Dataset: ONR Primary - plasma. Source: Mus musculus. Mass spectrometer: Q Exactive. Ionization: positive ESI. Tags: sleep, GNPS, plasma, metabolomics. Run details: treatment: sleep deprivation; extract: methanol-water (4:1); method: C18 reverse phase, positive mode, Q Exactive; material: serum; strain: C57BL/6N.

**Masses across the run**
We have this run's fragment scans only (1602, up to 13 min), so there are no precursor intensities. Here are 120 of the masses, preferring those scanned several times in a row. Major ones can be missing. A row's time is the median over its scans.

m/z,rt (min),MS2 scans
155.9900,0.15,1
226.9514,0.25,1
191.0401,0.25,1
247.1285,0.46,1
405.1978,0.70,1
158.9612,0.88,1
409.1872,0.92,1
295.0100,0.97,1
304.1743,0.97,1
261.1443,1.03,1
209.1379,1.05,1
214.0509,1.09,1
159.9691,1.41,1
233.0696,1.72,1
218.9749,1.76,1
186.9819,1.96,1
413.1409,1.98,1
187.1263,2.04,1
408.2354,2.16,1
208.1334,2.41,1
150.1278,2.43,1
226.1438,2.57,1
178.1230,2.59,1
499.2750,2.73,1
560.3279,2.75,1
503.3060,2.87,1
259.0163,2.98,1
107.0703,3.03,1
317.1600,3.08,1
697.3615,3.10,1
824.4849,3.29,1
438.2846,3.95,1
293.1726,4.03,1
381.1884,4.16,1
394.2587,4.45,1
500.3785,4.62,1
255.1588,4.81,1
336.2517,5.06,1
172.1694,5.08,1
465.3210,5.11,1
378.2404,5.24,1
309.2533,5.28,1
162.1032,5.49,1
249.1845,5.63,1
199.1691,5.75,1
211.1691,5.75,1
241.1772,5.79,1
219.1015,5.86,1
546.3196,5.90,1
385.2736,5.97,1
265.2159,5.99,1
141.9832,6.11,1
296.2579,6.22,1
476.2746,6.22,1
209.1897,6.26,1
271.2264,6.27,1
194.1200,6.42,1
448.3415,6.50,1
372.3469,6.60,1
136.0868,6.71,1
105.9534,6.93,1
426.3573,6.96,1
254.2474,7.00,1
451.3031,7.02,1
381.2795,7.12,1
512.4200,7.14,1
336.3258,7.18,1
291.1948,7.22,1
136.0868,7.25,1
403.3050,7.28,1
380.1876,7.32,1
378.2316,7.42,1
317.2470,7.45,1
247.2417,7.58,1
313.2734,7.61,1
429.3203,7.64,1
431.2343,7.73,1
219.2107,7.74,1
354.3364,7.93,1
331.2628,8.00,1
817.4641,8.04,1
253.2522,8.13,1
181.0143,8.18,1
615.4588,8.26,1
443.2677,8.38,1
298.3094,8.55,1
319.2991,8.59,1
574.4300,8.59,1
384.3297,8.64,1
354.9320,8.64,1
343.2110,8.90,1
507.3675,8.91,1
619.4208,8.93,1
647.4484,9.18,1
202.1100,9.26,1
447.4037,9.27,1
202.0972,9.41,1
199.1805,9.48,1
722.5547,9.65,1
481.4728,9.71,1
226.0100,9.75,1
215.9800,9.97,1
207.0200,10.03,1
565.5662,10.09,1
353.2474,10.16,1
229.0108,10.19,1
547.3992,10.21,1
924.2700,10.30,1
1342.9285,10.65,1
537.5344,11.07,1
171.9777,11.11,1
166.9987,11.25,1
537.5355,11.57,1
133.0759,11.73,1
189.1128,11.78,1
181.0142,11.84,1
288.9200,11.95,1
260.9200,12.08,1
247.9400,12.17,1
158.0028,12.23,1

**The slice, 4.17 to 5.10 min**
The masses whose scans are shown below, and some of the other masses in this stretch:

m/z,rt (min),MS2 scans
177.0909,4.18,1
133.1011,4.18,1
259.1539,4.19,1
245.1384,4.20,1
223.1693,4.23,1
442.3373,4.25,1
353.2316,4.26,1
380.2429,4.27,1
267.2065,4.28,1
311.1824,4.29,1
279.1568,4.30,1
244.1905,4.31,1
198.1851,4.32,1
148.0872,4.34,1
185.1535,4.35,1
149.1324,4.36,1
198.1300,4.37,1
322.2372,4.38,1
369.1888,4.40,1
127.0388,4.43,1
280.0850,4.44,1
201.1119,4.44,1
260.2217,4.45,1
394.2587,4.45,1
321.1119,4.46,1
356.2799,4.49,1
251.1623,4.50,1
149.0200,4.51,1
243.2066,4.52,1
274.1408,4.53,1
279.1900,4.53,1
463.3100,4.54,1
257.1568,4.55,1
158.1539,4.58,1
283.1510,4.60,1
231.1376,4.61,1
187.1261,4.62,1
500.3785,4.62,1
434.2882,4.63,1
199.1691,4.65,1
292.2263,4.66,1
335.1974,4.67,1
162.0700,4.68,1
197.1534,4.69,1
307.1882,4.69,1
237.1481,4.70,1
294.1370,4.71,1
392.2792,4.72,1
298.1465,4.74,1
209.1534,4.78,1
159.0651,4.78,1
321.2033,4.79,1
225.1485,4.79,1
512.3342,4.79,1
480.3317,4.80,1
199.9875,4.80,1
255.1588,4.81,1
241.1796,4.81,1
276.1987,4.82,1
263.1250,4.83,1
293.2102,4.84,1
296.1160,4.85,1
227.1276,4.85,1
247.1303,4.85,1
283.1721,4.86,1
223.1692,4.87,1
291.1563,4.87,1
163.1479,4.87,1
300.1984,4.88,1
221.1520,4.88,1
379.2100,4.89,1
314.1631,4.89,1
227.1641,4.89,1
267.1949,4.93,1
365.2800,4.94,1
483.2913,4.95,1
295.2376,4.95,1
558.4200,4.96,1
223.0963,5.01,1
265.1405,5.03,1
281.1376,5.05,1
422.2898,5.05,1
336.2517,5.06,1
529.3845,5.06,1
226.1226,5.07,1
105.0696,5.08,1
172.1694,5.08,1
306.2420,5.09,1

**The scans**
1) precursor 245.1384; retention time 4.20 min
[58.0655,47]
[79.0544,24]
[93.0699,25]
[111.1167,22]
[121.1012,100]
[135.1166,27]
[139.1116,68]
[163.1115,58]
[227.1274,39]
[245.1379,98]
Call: Ion C12H21O5+, likely [M+H]+ of C12H20O5; structure open.
Assigned peaks:
  79.0544 C6H7+ loss of C6H14O5
  93.0699 C7H9+ loss of C5H12O5
  111.1167 C8H15+ loss of C4H6O5
  121.1012 C9H13+ loss of C3H8O5
  135.1166 C10H15+ loss of C2H6O5
  139.1116 C9H15O+ loss of C3H6O4
  163.1115 C11H15O+
  227.1274 C12H19O4+ loss of H2O
  245.1379 C12H21O5+ precursor
Ranked candidates for C12H20O5 [M+H]+:
  Pandangolide 1a, CC1CCCCCC(O)C(=O)C(O)CC(=O)O1, p=9%
  6-[5-(carboxymethyl)oxolan-2-yl]hexanoic acid, O=C(O)CCCCCC1CCC(CC(=O)O)O1, p=5%
  O=C(O)CCCCCCCC1OC(=O)CC1O, p=3%
  not listed, p=83%

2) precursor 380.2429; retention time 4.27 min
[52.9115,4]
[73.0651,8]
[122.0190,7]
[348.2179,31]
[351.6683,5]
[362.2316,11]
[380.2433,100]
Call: Ion C21H34NO5+, likely [M+H]+ of C21H33NO5; structure open.
Assigned peaks:
  73.0651 C4H9O+
  348.2179 C20H30NO4+ loss of CH4O
  362.2316 C21H32NO4+ loss of H2O
  380.2433 C21H34NO5+ precursor

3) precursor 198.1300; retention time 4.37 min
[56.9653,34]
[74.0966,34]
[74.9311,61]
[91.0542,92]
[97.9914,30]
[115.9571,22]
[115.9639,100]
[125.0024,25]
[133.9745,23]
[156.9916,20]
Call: Ion formula probably C14H16N+. Some main peaks are unassigned, so the spectrum may be mixed.

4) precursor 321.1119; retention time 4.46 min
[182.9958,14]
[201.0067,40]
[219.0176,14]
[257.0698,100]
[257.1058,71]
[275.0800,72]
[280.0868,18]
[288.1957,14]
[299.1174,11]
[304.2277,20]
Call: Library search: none. Formula: undetermined.

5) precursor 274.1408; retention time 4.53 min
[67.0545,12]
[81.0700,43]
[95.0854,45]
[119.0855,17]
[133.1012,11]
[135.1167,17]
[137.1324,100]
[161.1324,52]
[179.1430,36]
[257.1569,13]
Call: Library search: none. Formula: undetermined. Fragments with one fitting formula: 161.1324 C12H17+, 137.1324 C10H17+, 135.1167 C10H15+, 133.1012 C10H13+, 119.0855 C9H11+, 95.0854 C7H11+, 81.0700 C6H9+, 67.0545 C5H7+.

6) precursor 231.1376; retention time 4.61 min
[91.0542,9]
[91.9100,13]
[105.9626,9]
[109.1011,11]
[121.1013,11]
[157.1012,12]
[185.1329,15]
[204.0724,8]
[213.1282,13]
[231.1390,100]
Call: Ion formula C15H19O2+; adduct and structure open. Class: Prenol lipids.
Assigned peaks:
  91.0542 C7H7+ loss of C8H12O2
  109.1011 C8H13+ loss of C7H6O2
  121.1013 C9H13+ loss of C6H6O2
  157.1012 C12H13+ loss of C3H6O2
  185.1329 C14H17+ loss of CH2O2
  213.1282 C15H17O+ loss of H2O
  231.1390 C15H19O2+ precursor

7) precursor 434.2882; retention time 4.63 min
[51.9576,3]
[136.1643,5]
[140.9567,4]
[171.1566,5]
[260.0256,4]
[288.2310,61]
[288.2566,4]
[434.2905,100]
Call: Ion formula C25H40NO5+; adduct and structure open. A better scan would help confirm this.
Assigned peaks:
  288.2310 C19H30NO+ loss of C6H10O4
  434.2905 C25H40NO5+ precursor

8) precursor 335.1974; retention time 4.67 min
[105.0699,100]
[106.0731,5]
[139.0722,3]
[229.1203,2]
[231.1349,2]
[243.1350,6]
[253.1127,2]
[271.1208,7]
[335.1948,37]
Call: Ion C19H23N6+, likely [M+H]+ of C19H22N6; structure open.
Assigned peaks:
  105.0699 C8H9+
  243.1350 C12H15N6+ loss of C7H8
  335.1948 C19H23N6+ precursor
Ranked candidates for C19H22N6 [M+H]+:
  2-N,4-N-bis(2-phenylethyl)-1,3,5-triazine-2,4,6-triamine, Nc1nc(NCCc2ccccc2)nc(NCCc2ccccc2)n1, p=5%
  Cc1ccccc1CNc1nc(N)nc(NCc2ccccc2C)n1 (in silico), p=5%
  Cc1ccc(CNc2nc(N)nc(NCc3ccc(C)cc3)n2)cc1 (in silico), p=3%
  not listed, p=87%

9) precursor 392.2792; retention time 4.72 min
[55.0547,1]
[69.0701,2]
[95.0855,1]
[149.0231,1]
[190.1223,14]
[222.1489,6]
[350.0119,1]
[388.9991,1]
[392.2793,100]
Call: Ion formula probably C23H38NO4+.
Assigned peaks:
  55.0547 C4H7+
  69.0701 C5H9+
  95.0855 C7H11+
  149.0231 C8H5O3+
  190.1223 C12H16NO+
  222.1489 C13H20NO2+ loss of C10H18O2
  392.2793 C23H38NO4+ precursor

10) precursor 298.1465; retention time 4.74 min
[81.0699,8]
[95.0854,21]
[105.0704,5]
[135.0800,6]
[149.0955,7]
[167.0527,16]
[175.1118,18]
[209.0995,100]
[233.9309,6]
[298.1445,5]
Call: Ion formula probably C15H24NO3S+.
Assigned peaks:
  81.0699 C6H9+
  95.0854 C7H11+
  105.0704 C8H9+ loss of C7H15NO3S
  135.0800 C9H11O+ loss of C6H13NO2S
  149.0955 C10H13O+ loss of C5H11NO2S
  167.0527 C9H11OS+ loss of C6H13NO2
  175.1118 C12H15O+ loss of C3H9NO2S
  209.0995 C12H17OS+ loss of C3H7NO2
  298.1445 C15H24NO3S+ precursor

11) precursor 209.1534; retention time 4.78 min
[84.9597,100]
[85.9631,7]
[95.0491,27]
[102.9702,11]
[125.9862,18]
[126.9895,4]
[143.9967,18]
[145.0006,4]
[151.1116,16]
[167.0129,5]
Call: Ion formula C13H21O2+; adduct and structure open. A better scan would help confirm this. Some main peaks are unassigned, so the spectrum may be mixed.

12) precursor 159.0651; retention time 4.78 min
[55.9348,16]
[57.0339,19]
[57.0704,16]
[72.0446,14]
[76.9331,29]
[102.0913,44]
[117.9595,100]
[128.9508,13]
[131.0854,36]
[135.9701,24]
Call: Likely inorganic or metal-containing ion. A better scan would help confirm this.

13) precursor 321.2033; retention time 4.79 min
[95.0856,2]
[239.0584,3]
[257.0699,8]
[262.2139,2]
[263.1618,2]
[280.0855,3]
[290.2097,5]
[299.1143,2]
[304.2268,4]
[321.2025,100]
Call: Ion formula probably C17H30NaO4+. Another ion of the same compound would help confirm this.

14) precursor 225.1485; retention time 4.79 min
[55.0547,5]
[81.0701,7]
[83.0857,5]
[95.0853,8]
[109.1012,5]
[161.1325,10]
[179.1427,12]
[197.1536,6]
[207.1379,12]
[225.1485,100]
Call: Ion formula C13H21O3+; adduct and structure open.
Assigned peaks:
  55.0547 C4H7+ loss of C9H14O3
  81.0701 C6H9+ loss of C7H12O3
  83.0857 C6H11+ loss of C7H10O3
  95.0853 C7H11+ loss of C6H10O3
  109.1012 C8H13+ loss of C5H8O3
  161.1325 C12H17+ loss of CH2O2 + H2O
  179.1427 C12H19O+ loss of CH2O2
  197.1536 C12H21O2+ loss of CO
  207.1379 C13H19O2+ loss of H2O
  225.1485 C13H21O3+ precursor

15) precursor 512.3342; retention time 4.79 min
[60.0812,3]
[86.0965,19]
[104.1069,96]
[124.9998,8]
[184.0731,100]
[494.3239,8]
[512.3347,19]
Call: A weak lead: LPC 16:0;O, C24H50NO8P, [M+H]+.
Assigned peaks:
  86.0965 C5H12N+
  104.1069 C5H14NO+
  124.9998 C2H6O4P+
  184.0731 C5H15NO4P+
  494.3239 C24H49NO7P+ loss of H2O
  512.3347 C24H51NO8P+ precursor

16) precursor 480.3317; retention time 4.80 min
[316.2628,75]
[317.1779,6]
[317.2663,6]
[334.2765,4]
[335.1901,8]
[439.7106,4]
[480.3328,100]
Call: Ion formula probably C27H46NO6+. A better scan would help confirm this.
Assigned peaks:
  316.2628 C21H34NO+ loss of C6H12O5
  480.3328 C27H46NO6+ precursor

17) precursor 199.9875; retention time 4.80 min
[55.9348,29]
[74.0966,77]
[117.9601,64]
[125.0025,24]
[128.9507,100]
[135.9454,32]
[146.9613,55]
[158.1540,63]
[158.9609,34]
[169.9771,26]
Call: Reads as iron adduct ion (FeC5H8N2O3+).

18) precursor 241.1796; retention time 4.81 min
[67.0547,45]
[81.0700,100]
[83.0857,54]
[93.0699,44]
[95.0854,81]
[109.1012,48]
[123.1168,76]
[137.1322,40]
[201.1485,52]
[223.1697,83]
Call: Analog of FA 18:2;O; mass difference -56.0626, -C4H8. That gives C14H24O3 ([M+H]+). The link is tentative.
Assigned peaks:
  67.0547 C5H7+ loss of C9H18O3
  81.0700 C6H9+ loss of C8H16O3
  83.0857 C6H11+ loss of C8H14O3
  93.0699 C7H9+ loss of C7H16O3
  95.0854 C7H11+ loss of C7H14O3
  109.1012 C8H13+ loss of C6H12O3
  123.1168 C9H15+ loss of C5H10O3
  137.1322 C10H17+ loss of C4H8O3
  223.1697 C14H23O2+ loss of H2O

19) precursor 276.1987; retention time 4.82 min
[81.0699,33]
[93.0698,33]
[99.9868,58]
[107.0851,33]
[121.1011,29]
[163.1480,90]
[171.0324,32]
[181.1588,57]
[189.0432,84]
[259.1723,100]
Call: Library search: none. Formula: undetermined. Precursor loses NH3 to 259.1723.

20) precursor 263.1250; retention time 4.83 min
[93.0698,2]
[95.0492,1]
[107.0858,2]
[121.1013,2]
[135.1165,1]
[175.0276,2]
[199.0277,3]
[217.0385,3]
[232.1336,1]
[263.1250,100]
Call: Ion formula C13H20NaO4+; adduct and structure open. Another ion of the same compound would help confirm this.

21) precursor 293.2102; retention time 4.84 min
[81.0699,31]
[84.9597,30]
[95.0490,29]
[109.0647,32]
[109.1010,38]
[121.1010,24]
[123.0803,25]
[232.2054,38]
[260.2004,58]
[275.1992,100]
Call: Ion C18H29O3+, likely [M+H]+ of C18H28O3; structure open.
Assigned peaks:
  81.0699 C6H9+
  95.0490 C6H7O+ loss of C12H22O2
  109.0647 C7H9O+ loss of C11H20O2
  109.1010 C8H13+ loss of C10H16O3
  121.1010 C9H13+ loss of C9H16O3
  123.0803 C8H11O+ loss of C10H18O2

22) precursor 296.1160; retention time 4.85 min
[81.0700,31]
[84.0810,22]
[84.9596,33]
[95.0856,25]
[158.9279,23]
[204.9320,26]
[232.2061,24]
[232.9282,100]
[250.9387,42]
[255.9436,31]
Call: Ion formula probably C11H22NO6S+. This spectrum alone may not be enough to confirm it. Some main peaks are unassigned, so the spectrum may be mixed.

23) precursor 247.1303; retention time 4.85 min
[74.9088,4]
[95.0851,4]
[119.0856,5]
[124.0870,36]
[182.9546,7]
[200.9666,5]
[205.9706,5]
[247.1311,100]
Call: Ion formula C13H20NaO3+; adduct and structure open. Another ion of the same compound would help confirm this.

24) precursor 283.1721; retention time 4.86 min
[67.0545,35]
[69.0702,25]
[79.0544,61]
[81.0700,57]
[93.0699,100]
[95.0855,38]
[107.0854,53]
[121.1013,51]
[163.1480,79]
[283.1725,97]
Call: Ion formula C16H27O2S+; adduct and structure open. Another ion of the same compound would help confirm this.
Assigned peaks:
  67.0545 C5H7+
  69.0702 C5H9+
  79.0544 C6H7+
  81.0700 C6H9+
  93.0699 C7H9+ loss of C9H18O2S
  95.0855 C7H11+ loss of C9H16O2S
  107.0854 C8H11+ loss of C8H16O2S
  121.1013 C9H13+ loss of C7H14O2S
  163.1480 C12H19+ loss of C4H8O2S
  283.1725 C16H27O2S+ precursor

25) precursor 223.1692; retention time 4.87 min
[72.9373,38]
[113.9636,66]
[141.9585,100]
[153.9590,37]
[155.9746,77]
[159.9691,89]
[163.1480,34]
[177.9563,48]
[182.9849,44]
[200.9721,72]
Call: Ion formula probably C14H23O2+. Some main peaks are unassigned, so the spectrum may be mixed.

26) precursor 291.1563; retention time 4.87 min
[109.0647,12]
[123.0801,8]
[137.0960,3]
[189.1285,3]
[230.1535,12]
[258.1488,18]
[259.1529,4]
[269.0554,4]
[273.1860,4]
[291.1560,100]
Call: Ion formula probably C15H24NaO4+. A better scan would help confirm this.

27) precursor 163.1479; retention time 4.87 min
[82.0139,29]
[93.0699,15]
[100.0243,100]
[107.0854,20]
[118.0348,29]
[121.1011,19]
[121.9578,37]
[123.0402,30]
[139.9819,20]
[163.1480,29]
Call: Ion formula C12H19+; adduct and structure open. May be an in-source fragment. Some main peaks are unassigned, so the spectrum may be mixed.

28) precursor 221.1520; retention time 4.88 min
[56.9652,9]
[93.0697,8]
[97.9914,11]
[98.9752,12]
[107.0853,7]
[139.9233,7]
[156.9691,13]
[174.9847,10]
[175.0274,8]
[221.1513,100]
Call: Ion formula probably C12H22NaO2+. Another ion of the same compound would help confirm this.

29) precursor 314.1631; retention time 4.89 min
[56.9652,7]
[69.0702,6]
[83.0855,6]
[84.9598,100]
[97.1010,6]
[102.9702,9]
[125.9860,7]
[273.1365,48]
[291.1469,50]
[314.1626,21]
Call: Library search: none. Formula: undetermined. Fragments with one fitting formula: 97.1010 C7H13+, 83.0855 C6H11+, 69.0702 C5H9+.

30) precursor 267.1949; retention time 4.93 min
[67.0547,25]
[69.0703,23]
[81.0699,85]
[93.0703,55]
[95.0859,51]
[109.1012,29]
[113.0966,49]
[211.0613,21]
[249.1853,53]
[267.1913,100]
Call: Ion formula C16H27O3+; adduct and structure open.
Assigned peaks:
  67.0547 C5H7+
  69.0703 C5H9+ loss of C11H18O3
  81.0699 C6H9+ loss of C10H18O3
  93.0703 C7H9+ loss of C9H18O3
  95.0859 C7H11+ loss of C9H16O3
  109.1012 C8H13+ loss of C8H14O3
  113.0966 C7H13O+ loss of C9H14O2
  249.1853 C16H25O2+ loss of H2O

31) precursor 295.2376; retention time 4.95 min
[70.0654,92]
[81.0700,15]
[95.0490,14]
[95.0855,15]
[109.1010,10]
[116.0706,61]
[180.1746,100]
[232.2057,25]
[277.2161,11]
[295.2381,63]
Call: Ion formula probably C17H31N2O2+. Another ion of the same compound would help confirm this.
Assigned peaks:
  70.0654 C4H8N+
  81.0700 C6H9+
  95.0490 C6H7O+
  95.0855 C7H11+
  109.1010 C8H13+ loss of C9H18N2O2
  116.0706 C5H10NO2+ loss of C12H21N
  180.1746 C12H22N+ loss of C5H9NO2
  232.2057 C16H26N+ loss of CH5NO2
  295.2381 C17H31N2O2+ precursor

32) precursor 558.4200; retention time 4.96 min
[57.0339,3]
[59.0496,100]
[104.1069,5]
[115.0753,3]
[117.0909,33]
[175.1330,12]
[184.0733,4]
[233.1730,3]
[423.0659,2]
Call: C27H56O10, seen as [M+NH4]+; assigned to PPG (9), CC(O)COC(C)COC(C)COC(C)COC(C)COC(C)COC(C)COC(C)COC(C)CO. Class: Organooxygen compounds.
Assigned peaks:
  59.0496 C3H7O+
  117.0909 C6H13O2+
  175.1330 C9H19O3+
Ranked candidates for C27H56O10 [M+NH4]+:
  PPG (9), CC(O)COC(C)COC(C)COC(C)COC(C)COC(C)COC(C)COC(C)COC(C)CO, p=97%
  not listed, p=3%

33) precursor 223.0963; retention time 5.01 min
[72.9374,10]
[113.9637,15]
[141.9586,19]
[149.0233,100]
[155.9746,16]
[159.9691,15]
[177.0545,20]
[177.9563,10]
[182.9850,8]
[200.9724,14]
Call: C12H14O4, seen as [M+H]+; assigned to Diethyl phthalate, CCOC(=O)c1ccccc1C(=O)OCC. Class: Benzene and substituted derivatives.
Assigned peaks:
  149.0233 C8H5O3+ loss of C4H10O
  177.0545 C10H9O3+ loss of C2H6O
Ranked candidates for C12H14O4 [M+H]+:
  Diethyl phthalate, CCOC(=O)c1ccccc1C(=O)OCC, p=92%
  not listed, p=8%

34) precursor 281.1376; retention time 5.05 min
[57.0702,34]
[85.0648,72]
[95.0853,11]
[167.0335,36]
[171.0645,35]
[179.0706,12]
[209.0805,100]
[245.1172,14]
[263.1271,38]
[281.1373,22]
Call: Ion formula C15H21O5+; adduct and structure open.
Assigned peaks:
  57.0702 C4H9+
  85.0648 C5H9O+ loss of C10H12O4
  95.0853 C7H11+ loss of C8H10O5
  167.0335 C8H7O4+ loss of C7H14O
  171.0645 C8H11O4+ loss of C7H10O
  179.0706 C10H11O3+ loss of C5H10O2
  209.0805 C11H13O4+ loss of C4H8O
  245.1172 C15H17O3+ loss of 2 H2O
  263.1271 C15H19O4+ loss of H2O
  281.1373 C15H21O5+ precursor

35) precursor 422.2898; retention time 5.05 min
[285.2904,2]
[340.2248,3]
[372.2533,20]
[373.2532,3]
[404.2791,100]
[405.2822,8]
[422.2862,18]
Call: Ion C24H40NO5+, likely [M+H]+ of C24H39NO5; structure open. Class: Prenol lipids.
Assigned peaks:
  372.2533 C23H34NO3+
  404.2791 C24H38NO4+ loss of H2O
  422.2862 C24H40NO5+ precursor

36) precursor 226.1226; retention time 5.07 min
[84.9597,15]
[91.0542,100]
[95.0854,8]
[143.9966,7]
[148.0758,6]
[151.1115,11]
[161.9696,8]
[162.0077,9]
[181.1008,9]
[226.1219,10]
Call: Ion formula C15H16NO+; adduct and structure open.
Assigned peaks:
  91.0542 C7H7+ loss of C8H9NO
  95.0854 C7H11+ loss of C8H5NO
  148.0758 C9H10NO+ loss of C6H6
  181.1008 C14H13+ loss of CH3NO
  226.1219 C15H16NO+ precursor

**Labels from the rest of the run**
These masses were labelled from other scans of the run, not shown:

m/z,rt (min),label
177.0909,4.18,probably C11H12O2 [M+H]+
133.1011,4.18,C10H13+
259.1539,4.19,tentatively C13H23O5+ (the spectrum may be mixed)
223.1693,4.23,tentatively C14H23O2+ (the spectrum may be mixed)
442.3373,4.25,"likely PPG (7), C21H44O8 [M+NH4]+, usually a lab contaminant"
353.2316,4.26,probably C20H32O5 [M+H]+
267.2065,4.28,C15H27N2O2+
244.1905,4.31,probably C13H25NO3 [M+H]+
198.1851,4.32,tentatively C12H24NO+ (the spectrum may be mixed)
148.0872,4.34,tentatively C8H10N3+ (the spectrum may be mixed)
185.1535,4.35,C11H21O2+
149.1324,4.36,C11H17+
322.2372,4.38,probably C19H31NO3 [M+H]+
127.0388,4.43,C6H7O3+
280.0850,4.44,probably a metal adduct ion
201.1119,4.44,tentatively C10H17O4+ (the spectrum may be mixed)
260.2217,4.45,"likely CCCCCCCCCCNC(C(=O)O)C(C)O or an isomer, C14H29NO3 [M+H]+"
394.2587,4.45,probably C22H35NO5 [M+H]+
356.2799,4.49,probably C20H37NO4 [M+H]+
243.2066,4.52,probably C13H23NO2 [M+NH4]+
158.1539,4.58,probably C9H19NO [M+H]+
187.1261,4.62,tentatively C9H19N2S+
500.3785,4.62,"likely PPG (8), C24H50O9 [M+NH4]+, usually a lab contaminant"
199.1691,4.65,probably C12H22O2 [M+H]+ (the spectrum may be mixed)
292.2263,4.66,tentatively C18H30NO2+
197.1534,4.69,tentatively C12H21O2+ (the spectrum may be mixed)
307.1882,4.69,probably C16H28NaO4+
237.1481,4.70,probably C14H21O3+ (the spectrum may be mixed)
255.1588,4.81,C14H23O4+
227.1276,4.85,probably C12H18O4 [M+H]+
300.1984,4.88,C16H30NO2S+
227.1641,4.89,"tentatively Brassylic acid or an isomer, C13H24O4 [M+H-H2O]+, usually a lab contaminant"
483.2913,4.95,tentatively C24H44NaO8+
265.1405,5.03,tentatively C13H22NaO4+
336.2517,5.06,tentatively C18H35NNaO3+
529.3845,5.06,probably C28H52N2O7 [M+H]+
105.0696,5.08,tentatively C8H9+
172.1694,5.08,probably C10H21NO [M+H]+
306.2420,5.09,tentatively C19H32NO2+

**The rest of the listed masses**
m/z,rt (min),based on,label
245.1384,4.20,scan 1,probably C12H20O5 [M+H]+
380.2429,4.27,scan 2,probably C21H33NO5 [M+H]+
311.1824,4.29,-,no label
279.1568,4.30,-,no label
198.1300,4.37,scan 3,tentatively C14H16N+ (the spectrum may be mixed)
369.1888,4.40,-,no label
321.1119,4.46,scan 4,no label
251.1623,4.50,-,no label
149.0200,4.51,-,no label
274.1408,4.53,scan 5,no label
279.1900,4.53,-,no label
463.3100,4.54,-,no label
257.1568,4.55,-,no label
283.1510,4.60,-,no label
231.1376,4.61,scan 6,C15H19O2+
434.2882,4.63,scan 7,probably C25H40NO5+
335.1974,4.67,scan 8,probably C19H22N6 [M+H]+
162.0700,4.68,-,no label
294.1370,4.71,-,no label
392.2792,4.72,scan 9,tentatively C23H38NO4+
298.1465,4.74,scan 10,tentatively C15H24NO3S+
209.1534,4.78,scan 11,probably C13H21O2+ (the spectrum may be mixed)
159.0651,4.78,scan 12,probably an inorganic or metal-containing ion
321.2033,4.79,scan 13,tentatively C17H30NaO4+
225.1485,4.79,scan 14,C13H21O3+
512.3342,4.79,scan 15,"tentatively LPC 16:0;O, C24H50NO8P [M+H]+"
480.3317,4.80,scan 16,tentatively C27H46NO6+
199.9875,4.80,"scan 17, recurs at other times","probably an iron adduct ion (perhaps background, or a peak's tail)"
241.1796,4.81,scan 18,probably C14H24O3 [M+H]+
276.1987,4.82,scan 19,no label
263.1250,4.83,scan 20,probably C13H20NaO4+
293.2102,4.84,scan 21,probably C18H28O3 [M+H]+
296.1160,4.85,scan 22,tentatively C11H22NO6S+ (the spectrum may be mixed)
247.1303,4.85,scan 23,probably C13H20NaO3+
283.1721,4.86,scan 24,probably C16H27O2S+
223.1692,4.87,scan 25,tentatively C14H23O2+ (the spectrum may be mixed)
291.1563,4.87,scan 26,tentatively C15H24NaO4+
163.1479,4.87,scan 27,probably C12H19+ (the spectrum may be mixed)
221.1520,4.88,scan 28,tentatively C12H22NaO2+
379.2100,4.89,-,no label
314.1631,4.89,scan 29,no label
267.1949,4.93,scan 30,C16H27O3+
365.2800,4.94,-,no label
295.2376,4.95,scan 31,tentatively C17H31N2O2+
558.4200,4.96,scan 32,"PPG (9), C27H56O10 [M+NH4]+, usually a lab contaminant"
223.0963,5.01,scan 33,"Diethyl phthalate, C12H14O4 [M+H]+, usually a lab contaminant"
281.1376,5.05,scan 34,C15H21O5+
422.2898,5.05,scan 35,probably C24H39NO5 [M+H]+
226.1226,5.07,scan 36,C15H16NO+